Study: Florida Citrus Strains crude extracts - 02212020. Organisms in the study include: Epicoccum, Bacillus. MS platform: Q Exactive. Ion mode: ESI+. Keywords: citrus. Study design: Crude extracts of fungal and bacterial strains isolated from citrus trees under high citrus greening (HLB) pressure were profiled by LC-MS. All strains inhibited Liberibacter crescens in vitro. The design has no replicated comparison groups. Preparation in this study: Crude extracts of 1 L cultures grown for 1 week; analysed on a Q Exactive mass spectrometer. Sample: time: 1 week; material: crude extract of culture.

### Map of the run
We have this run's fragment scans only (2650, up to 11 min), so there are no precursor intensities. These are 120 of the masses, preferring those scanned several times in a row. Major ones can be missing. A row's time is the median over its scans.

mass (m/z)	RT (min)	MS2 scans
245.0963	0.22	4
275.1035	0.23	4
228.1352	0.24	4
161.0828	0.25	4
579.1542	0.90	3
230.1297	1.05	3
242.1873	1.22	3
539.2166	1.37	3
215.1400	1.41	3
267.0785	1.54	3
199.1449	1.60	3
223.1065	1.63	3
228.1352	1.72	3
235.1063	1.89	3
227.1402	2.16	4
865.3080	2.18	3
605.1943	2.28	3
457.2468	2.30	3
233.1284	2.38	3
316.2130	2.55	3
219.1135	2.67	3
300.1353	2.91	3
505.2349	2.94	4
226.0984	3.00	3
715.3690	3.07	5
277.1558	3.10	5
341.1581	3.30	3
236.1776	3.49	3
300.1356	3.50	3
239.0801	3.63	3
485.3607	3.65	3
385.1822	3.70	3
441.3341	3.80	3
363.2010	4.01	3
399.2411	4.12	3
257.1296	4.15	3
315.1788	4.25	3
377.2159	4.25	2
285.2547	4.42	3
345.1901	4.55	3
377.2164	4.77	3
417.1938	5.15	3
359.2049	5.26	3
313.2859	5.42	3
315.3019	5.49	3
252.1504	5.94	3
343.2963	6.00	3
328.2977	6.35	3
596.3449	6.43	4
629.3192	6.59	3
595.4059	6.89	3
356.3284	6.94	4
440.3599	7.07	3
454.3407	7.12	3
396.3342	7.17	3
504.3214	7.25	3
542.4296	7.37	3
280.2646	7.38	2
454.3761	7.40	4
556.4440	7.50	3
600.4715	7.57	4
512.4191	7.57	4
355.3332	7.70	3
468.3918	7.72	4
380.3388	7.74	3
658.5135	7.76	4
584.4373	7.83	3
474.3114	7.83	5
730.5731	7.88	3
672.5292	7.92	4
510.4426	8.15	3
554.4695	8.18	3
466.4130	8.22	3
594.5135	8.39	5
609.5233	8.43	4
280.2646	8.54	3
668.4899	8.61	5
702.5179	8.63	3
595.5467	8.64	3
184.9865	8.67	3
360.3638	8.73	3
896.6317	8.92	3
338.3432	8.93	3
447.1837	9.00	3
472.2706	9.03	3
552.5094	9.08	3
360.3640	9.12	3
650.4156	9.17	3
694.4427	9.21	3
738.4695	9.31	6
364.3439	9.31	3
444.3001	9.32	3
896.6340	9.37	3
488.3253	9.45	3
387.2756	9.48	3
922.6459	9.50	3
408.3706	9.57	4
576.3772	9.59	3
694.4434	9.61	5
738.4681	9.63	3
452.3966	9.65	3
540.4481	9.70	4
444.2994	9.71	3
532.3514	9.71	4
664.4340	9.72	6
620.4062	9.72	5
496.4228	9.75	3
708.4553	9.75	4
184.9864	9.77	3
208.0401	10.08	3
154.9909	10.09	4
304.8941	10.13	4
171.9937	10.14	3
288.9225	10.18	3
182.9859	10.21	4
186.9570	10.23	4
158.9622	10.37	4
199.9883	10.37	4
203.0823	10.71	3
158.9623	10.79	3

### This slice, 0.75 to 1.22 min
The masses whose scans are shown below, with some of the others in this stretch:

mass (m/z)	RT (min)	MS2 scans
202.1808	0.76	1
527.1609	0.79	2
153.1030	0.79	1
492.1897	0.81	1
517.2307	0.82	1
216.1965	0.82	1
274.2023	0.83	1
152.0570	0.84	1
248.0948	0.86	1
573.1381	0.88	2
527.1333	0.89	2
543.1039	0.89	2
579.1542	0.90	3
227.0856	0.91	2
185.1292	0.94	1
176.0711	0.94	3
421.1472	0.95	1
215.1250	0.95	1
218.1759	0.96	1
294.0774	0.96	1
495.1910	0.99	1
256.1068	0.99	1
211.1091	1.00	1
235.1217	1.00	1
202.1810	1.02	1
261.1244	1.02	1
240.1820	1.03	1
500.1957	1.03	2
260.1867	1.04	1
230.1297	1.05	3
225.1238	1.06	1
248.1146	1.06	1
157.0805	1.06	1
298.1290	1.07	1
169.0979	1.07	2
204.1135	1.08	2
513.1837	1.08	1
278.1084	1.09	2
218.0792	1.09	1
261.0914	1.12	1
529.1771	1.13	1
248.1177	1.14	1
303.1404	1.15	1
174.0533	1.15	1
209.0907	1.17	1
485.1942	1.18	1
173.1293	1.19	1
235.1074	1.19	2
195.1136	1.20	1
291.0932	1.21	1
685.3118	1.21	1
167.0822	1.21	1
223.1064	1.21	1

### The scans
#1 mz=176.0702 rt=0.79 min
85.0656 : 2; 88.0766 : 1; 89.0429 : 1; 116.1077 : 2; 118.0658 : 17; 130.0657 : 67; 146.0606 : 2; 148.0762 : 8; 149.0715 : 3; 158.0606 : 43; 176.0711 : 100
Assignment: Neutral losses: H2O to 158.0606, CO to 148.0762, CH2O2 to 130.0657. Small ions: 130.0657 C9H8N+, 118.0658 C8H8N+. Possible markers: 130.0657 (indole methylene). No formula scored well. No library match.

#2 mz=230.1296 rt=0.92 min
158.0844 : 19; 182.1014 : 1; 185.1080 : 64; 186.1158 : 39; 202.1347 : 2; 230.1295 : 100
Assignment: Likely formula C13H15N3O ([M+H]+, ion C13H16N3O+). Estimated probability 0.73.
Peak assignments:
158.0844 C10H10N2+•
185.1080 C12H13N2+ loss of CH3NO
186.1158 C12H14N2+•
230.1295 precursor

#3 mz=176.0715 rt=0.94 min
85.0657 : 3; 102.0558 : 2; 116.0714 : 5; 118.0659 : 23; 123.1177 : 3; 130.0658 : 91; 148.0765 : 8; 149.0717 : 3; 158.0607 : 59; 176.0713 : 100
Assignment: Likely formula C10H9NO2 ([M+H]+, ion C10H10NO2+). Estimated probability 0.93.
Peak assignments:
118.0659 C8H8N+ loss of C2H2O2
130.0658 C9H8N+ loss of CH2O2
148.0765 C9H10NO+ loss of CO
158.0607 C10H8NO+ loss of H2O
176.0713 precursor

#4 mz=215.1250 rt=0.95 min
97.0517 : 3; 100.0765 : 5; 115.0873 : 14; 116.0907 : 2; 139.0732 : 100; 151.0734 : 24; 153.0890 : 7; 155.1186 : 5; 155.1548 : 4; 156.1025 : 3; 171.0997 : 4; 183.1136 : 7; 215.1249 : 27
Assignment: Tentatively 2-N,4-N-bis(methoxymethyl)-1,3,5-triazine-2,4,6-triamine, COCNc1nc(N)nc(NCOC)n1 or a related isomer (C7H14N6O2, [M+H]+). Estimated probability 0.50.
Peak assignments:
115.0873 C5H11N2O+
215.1249 precursor

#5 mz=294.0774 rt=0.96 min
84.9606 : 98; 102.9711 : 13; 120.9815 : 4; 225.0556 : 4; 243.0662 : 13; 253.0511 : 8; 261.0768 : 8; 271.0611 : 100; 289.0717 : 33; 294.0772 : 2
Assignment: Reads as calcium adduct ion (CaC11H19O5Na+). Estimated probability 0.55.

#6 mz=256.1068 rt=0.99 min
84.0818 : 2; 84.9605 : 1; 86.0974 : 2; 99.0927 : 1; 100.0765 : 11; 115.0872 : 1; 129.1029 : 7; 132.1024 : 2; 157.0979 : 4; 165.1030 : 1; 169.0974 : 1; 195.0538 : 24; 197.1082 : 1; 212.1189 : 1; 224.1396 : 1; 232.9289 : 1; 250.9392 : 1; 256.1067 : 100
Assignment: Ion formula probably C12H15N3NaO2+. Another ion of the same compound would help confirm this. Estimated probability 0.67.
Peak assignments:
84.0818 C5H10N+
86.0974 C5H12N+
100.0765 C5H10NO+
129.1029 C6H13N2O+
157.0979 C7H13N2O2+ loss of C5H2NNa
195.0538 C10H8N2NaO+ loss of C2H7NO
256.1067 precursor

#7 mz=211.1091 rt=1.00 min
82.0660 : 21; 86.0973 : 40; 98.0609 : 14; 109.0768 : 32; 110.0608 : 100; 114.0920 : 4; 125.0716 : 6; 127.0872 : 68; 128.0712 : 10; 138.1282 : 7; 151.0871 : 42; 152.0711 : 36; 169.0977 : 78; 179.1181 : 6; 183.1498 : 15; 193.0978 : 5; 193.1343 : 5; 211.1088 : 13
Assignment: The ion is C10H15N2O3+. Estimated probability 0.99.
Peak assignments:
82.0660 C5H8N+
86.0973 C5H12N+
98.0609 C5H8NO+
109.0768 C6H9N2+
110.0608 C6H8NO+
114.0920 C6H12NO+ loss of C4H3NO2
125.0716 C6H9N2O+ loss of C4H6O2
127.0872 C6H11N2O+ loss of C4H4O2
128.0712 C6H10NO2+ loss of C4H5NO
151.0871 C8H11N2O+ loss of C2H4O2
152.0711 C8H10NO2+ loss of C2H5NO
169.0977 C8H13N2O2+ loss of C2H2O
193.0978 C10H13N2O2+ loss of H2O
211.1088 precursor

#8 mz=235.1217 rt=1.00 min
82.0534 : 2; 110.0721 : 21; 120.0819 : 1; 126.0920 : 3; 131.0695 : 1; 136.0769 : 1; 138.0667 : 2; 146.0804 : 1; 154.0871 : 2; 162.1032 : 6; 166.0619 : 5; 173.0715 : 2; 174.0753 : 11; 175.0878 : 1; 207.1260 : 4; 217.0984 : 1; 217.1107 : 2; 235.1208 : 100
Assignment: Neutral losses: CO to 207.1260. Small ions: 154.0871 C8H12NO2+, 136.0769 C8H10NO+, 126.0920 C7H12NO+, 120.0819 C8H10N+, 110.0721 C5H8N3+. Possible markers: 110.0721 (histidine immonium). No formula scored well. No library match.

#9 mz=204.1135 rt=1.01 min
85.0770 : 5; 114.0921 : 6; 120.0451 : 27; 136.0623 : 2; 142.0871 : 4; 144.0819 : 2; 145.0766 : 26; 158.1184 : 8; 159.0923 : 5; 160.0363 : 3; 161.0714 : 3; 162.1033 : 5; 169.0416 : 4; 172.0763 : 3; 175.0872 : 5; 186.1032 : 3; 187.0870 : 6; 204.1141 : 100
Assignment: Ion formula probably C11H14N3O+. Estimated probability 0.50.
Peak assignments:
85.0770 C4H9N2+
120.0451 C7H6NO+ loss of C4H8N2
144.0819 C10H10N+ loss of CH4N2O
145.0766 C9H9N2+ loss of C2H5NO
159.0923 C10H11N2+ loss of CH3NO
161.0714 C9H9N2O+ loss of C2H5N
162.1033 C9H12N3+ loss of C2H2O
175.0872 C10H11N2O+ loss of CH3N
186.1032 C11H12N3+ loss of H2O
187.0870 C11H11N2O+ loss of NH3
204.1141 precursor

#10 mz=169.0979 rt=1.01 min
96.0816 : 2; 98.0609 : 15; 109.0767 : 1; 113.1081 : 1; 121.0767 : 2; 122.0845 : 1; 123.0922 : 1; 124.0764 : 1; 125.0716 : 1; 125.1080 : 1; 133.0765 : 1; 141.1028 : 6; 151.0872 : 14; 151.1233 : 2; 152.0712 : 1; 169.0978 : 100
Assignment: The ion is C8H13N2O2+. Estimated probability 1.00.
Peak assignments:
96.0816 C6H10N+ loss of C2H3NO2
98.0609 C5H8NO+ loss of C3H5NO
109.0767 C6H9N2+ loss of C2H4O2
113.1081 C6H13N2+ loss of C2O2
121.0767 C7H9N2+ loss of CH4O2
123.0922 C7H11N2+ loss of CH2O2
124.0764 C7H10NO+ loss of CH3NO
125.0716 C6H9N2O+ loss of C2H4O
125.1080 C7H13N2+ loss of CO2
133.0765 C8H9N2+ loss of 2 H2O
141.1028 C7H13N2O+ loss of CO
151.0872 C8H11N2O+ loss of H2O
152.0712 C8H10NO2+ loss of NH3
169.0978 precursor

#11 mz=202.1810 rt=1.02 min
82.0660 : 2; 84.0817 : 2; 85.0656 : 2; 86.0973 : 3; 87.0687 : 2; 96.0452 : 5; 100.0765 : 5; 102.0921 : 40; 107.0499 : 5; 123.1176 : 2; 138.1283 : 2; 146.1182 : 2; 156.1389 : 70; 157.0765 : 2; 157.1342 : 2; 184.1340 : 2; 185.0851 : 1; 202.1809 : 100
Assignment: Likely formula C11H23NO2 ([M+H]+, ion C11H24NO2+). Estimated probability 0.93.
Peak assignments:
86.0973 C5H12N+
100.0765 C5H10NO+
102.0921 C5H12NO+
156.1389 C9H18NO+ loss of C2H6O
202.1809 precursor
Chance of each structure for C11H23NO2 [M+H]+:
0.11 4-Hydroxy-1-(2-hydroxyethyl)-2,2,6,6-tetramethylpiperidine, CC1(C)CC(O)CC(C)(C)N1CCO
0.89 not listed

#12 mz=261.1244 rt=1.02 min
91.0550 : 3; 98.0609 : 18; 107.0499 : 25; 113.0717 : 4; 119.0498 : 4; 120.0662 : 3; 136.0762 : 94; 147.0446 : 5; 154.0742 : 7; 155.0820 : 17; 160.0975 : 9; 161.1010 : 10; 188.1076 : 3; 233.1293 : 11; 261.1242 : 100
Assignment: [M+H]+ of C14H16N2O3. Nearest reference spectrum cyclo(tyrosyl-prolyl), O=C1NC(Cc2ccc(O)cc2)C(=O)N2CCCC12; the fit is partial, so an isomer is as likely. (Carboxylic acids and derivatives).
Peak assignments:
98.0609 C5H8NO+
107.0499 C7H7O+
113.0717 C5H9N2O+
119.0498 C8H7O+
136.0762 C8H10NO+
147.0446 C9H7O2+
155.0820 C7H11N2O2+
188.1076 C12H14NO+ loss of C2H3NO2
233.1293 C13H17N2O2+ loss of CO
261.1242 precursor

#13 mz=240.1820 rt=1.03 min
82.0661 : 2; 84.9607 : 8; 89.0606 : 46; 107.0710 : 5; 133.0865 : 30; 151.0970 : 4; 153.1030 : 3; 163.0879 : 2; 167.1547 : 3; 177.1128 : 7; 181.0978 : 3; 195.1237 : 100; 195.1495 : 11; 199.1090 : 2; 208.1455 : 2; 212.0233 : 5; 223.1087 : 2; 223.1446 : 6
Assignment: [M+NH4]+ of C10H22O5, probably 3,6,9,12-Tetraoxatetradecan-1-ol, CCOCCOCCOCCOCCO. Estimated probability 0.70. Class: Organooxygen compounds.
Peak assignments:
89.0606 C4H9O2+
107.0710 C4H11O3+ from *OCCOCCO
151.0970 C6H15O4+ from *OCCOCCOCCO
177.1128 C8H17O4+
195.1237 C8H19O5+ loss of C2H7N
Chance of each structure for C10H22O5 [M+NH4]+:
0.70 3,6,9,12-Tetraoxatetradecan-1-ol, CCOCCOCCOCCOCCO
0.30 not listed

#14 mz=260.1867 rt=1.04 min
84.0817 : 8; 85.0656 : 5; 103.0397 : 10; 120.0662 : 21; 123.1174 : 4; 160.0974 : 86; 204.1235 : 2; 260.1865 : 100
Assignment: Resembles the [M+H]+ spectrum of 4-Hydroxy-1-(2-hydroxyethyl)-2,2,6,6-tetramethylpiperidine (CC1(C)CC(O)CC(C)(C)N1CCO, m/z 202.1802); the precursor differs by +C2H2O2. That gives C13H25NO4 ([M+H]+). Treat the relationship as a lead only.
Peak assignments:
84.0817 C5H10N+
85.0656 C5H9O+
103.0397 C4H7O3+
120.0662 C4H10NO3+
123.1174 C9H15+
160.0974 C7H14NO3+
260.1865 precursor

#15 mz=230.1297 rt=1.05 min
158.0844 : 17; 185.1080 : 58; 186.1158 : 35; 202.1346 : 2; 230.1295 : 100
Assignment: Likely formula C13H15N3O ([M+H]+, ion C13H16N3O+). Estimated probability 0.73.
Peak assignments:
158.0844 C10H10N2+•
185.1080 C12H13N2+ loss of CH3NO
186.1158 C12H14N2+•
230.1295 precursor

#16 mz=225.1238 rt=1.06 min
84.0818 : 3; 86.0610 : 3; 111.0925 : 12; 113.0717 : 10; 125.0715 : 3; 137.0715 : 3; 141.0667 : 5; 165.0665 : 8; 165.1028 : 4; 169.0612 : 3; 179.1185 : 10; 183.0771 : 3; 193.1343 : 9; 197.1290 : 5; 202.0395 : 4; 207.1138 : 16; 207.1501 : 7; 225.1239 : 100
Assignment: Ion formula probably C11H17N2O3+. Estimated probability 0.86.
Peak assignments:
84.0818 C5H10N+
86.0610 C4H8NO+
111.0925 C6H11N2+
113.0717 C5H9N2O+
125.0715 C6H9N2O+
137.0715 C7H9N2O+ loss of C4H8O2
141.0667 C6H9N2O2+ loss of C5H8O
165.0665 C8H9N2O2+ loss of C3H8O
165.1028 C9H13N2O+ loss of C2H4O2
169.0612 C7H9N2O3+ loss of C4H8
179.1185 C10H15N2O+ loss of CH2O2
183.0771 C8H11N2O3+ loss of C3H6
197.1290 C10H17N2O2+ loss of CO
207.1138 C11H15N2O2+ loss of H2O
225.1239 precursor

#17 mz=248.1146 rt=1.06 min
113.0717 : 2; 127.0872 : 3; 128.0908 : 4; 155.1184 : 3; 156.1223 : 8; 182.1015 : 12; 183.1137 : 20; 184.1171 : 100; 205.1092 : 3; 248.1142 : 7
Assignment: Ranked ion formulas (unconfirmed): C11H22NOS2+, score 0.21. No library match.

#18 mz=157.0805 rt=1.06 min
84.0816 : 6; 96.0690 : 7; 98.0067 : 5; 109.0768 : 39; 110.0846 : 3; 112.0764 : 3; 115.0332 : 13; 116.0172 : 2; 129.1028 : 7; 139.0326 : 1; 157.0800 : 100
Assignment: Ion formula probably C7H13N2S+. Estimated probability 0.63.
Peak assignments:
84.0816 C5H10N+ loss of C2H3NS
98.0067 C4H4NS+ loss of C3H9N
109.0768 C6H9N2+ loss of CH4S
115.0332 C4H7N2S+ loss of C3H6
157.0800 precursor

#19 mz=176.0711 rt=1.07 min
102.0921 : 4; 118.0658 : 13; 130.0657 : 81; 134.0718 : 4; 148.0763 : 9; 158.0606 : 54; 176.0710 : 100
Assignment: Likely formula C10H9NO2 ([M+H]+, ion C10H10NO2+). Estimated probability 0.94.
Peak assignments:
118.0658 C8H8N+ loss of C2H2O2
130.0657 C9H8N+ loss of CH2O2
148.0763 C9H10NO+ loss of CO
158.0606 C10H8NO+ loss of H2O
176.0710 precursor

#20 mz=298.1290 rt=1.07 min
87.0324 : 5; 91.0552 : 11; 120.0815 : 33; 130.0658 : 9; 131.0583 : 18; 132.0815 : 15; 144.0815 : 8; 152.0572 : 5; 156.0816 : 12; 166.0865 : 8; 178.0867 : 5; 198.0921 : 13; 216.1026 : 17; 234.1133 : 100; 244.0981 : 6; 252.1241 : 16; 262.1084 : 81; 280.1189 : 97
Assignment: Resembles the [M+H]+ spectrum of a known compound (O=CC(NC(Cc1ccccc1)C(=O)O)C(O)C(O)C(O)CO, m/z 328.1391); the precursor differs by -CH2O. Formula C14H19NO6, [M+H]+. The formula is firmer than the structure.
Peak assignments:
91.0552 C7H7+
120.0815 C8H10N+
130.0658 C9H8N+
132.0815 C9H10N+
144.0815 C10H10N+
156.0816 C11H10N+
166.0865 C9H12NO2+
178.0867 C10H12NO2+
198.0921 C13H12NO+
216.1026 C13H14NO2+
234.1133 C13H16NO3+ loss of CH2O2 + H2O
244.0981 C14H14NO3+ loss of 3 H2O
252.1241 C13H18NO4+ loss of CH2O2
262.1084 C14H16NO4+ loss of 2 H2O
280.1189 C14H18NO5+ loss of H2O

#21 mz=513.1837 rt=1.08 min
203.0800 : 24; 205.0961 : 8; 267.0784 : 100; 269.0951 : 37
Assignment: Ranked ion formulas (unconfirmed): C28H30N2NaO4S+, score 0.16. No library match.

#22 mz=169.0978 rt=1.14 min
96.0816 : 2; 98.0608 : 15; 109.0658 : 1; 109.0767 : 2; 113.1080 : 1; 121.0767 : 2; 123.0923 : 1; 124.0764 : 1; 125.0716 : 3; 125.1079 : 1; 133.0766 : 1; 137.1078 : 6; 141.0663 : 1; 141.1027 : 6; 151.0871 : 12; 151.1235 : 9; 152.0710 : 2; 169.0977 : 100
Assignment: Tentatively Cyclo(-Ala-Pro), CC1N=C(O)C2CCCN2C1=O (C8H12N2O2, [M+H]+). Estimated probability 0.58.
Peak assignments:
96.0816 C6H10N+ loss of C2H3NO2
98.0608 C5H8NO+ loss of C3H5NO
109.0658 C7H9O+ loss of CH4N2O
109.0767 C6H9N2+ loss of C2H4O2
113.1080 C6H13N2+ loss of C2O2
121.0767 C7H9N2+ loss of CH4O2
123.0923 C7H11N2+ loss of CH2O2
124.0764 C7H10NO+ loss of CH3NO
125.0716 C6H9N2O+ loss of C2H4O
125.1079 C7H13N2+ loss of CO2
133.0766 C8H9N2+ loss of 2 H2O
141.0663 C6H9N2O2+ loss of C2H4
141.1027 C7H13N2O+ loss of CO
151.0871 C8H11N2O+ loss of H2O
152.0710 C8H10NO2+ loss of NH3
169.0977 precursor
Chance of each structure for C8H12N2O2 [M+H]+:
0.58 Cyclo(-Ala-Pro), CC1N=C(O)C2CCCN2C1=O
0.05 3-[2-[[(Z)-3-oxoprop-1-enyl]amino]ethylamino]prop-2-enal, O=CC=CNCCNC=CC=O
0.37 not listed

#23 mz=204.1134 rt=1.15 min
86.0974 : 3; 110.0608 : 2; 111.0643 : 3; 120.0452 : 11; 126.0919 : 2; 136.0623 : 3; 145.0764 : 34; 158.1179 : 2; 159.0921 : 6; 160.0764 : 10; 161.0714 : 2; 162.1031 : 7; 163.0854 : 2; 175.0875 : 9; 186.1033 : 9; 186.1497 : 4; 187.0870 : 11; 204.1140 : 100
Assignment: Ion formula probably C11H14N3O+. Estimated probability 0.50.
Peak assignments:
110.0608 C6H8NO+ loss of C5H6N2
120.0452 C7H6NO+ loss of C4H8N2
126.0919 C7H12NO+ loss of C4H2N2
145.0764 C9H9N2+ loss of C2H5NO
159.0921 C10H11N2+ loss of CH3NO
160.0764 C10H10NO+ loss of CH4N2
161.0714 C9H9N2O+ loss of C2H5N
162.1031 C9H12N3+ loss of C2H2O
175.0875 C10H11N2O+ loss of CH3N
186.1033 C11H12N3+ loss of H2O
187.0870 C11H11N2O+ loss of NH3
204.1140 precursor

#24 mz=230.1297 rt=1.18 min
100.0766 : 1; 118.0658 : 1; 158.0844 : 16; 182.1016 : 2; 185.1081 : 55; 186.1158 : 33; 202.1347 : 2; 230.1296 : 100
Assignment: Likely formula C13H15N3O ([M+H]+, ion C13H16N3O+). Estimated probability 0.73.
Peak assignments:
158.0844 C10H10N2+•
185.1081 C12H13N2+ loss of CH3NO
186.1158 C12H14N2+•
230.1296 precursor

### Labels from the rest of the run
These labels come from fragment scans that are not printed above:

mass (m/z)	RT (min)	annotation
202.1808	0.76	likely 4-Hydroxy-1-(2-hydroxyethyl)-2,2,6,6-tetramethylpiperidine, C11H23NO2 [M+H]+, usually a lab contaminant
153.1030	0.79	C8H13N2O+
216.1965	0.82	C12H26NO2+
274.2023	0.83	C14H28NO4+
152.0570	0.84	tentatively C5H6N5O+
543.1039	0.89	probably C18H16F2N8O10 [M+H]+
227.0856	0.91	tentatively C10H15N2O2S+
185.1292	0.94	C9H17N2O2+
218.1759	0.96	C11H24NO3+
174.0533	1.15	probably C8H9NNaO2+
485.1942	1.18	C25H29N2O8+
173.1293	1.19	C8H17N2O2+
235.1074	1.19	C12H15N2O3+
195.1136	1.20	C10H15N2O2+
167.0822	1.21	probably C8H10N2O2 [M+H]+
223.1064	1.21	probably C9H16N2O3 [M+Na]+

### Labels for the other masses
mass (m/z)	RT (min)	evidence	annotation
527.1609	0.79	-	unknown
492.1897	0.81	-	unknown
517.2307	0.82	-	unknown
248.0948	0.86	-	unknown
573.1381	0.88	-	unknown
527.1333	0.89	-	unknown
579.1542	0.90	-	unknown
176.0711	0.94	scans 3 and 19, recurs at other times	probably C10H9NO2 [M+H]+ (perhaps background, or a peak's tail)
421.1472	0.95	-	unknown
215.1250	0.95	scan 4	tentatively 2-N,4-N-bis(methoxymethyl)-1,3,5-triazine-2,4,6-triamine or an isomer, C7H14N6O2 [M+H]+, usually a lab contaminant
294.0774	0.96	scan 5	probably a calcium adduct ion
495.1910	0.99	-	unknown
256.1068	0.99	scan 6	tentatively C12H15N3NaO2+
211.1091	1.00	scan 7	C10H15N2O3+
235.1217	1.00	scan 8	unknown
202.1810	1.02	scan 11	probably C11H23NO2 [M+H]+
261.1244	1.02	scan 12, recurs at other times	tentatively cyclo(tyrosyl-prolyl) or an isomer, C14H16N2O3 [M+H]+ (perhaps background, or a peak's tail)
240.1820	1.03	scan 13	likely 3,6,9,12-Tetraoxatetradecan-1-ol, C10H22O5 [M+NH4]+, usually a lab contaminant
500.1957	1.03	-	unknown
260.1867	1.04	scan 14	probably C13H25NO4 [M+H]+
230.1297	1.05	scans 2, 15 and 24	probably C13H15N3O [M+H]+
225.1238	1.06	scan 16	tentatively C11H17N2O3+
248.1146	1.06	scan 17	unknown
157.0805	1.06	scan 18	tentatively C7H13N2S+
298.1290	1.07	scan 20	probably C14H19NO6 [M+H]+
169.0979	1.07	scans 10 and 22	tentatively Cyclo(-Ala-Pro), C8H12N2O2 [M+H]+
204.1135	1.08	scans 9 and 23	tentatively C11H14N3O+
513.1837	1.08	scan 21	unknown
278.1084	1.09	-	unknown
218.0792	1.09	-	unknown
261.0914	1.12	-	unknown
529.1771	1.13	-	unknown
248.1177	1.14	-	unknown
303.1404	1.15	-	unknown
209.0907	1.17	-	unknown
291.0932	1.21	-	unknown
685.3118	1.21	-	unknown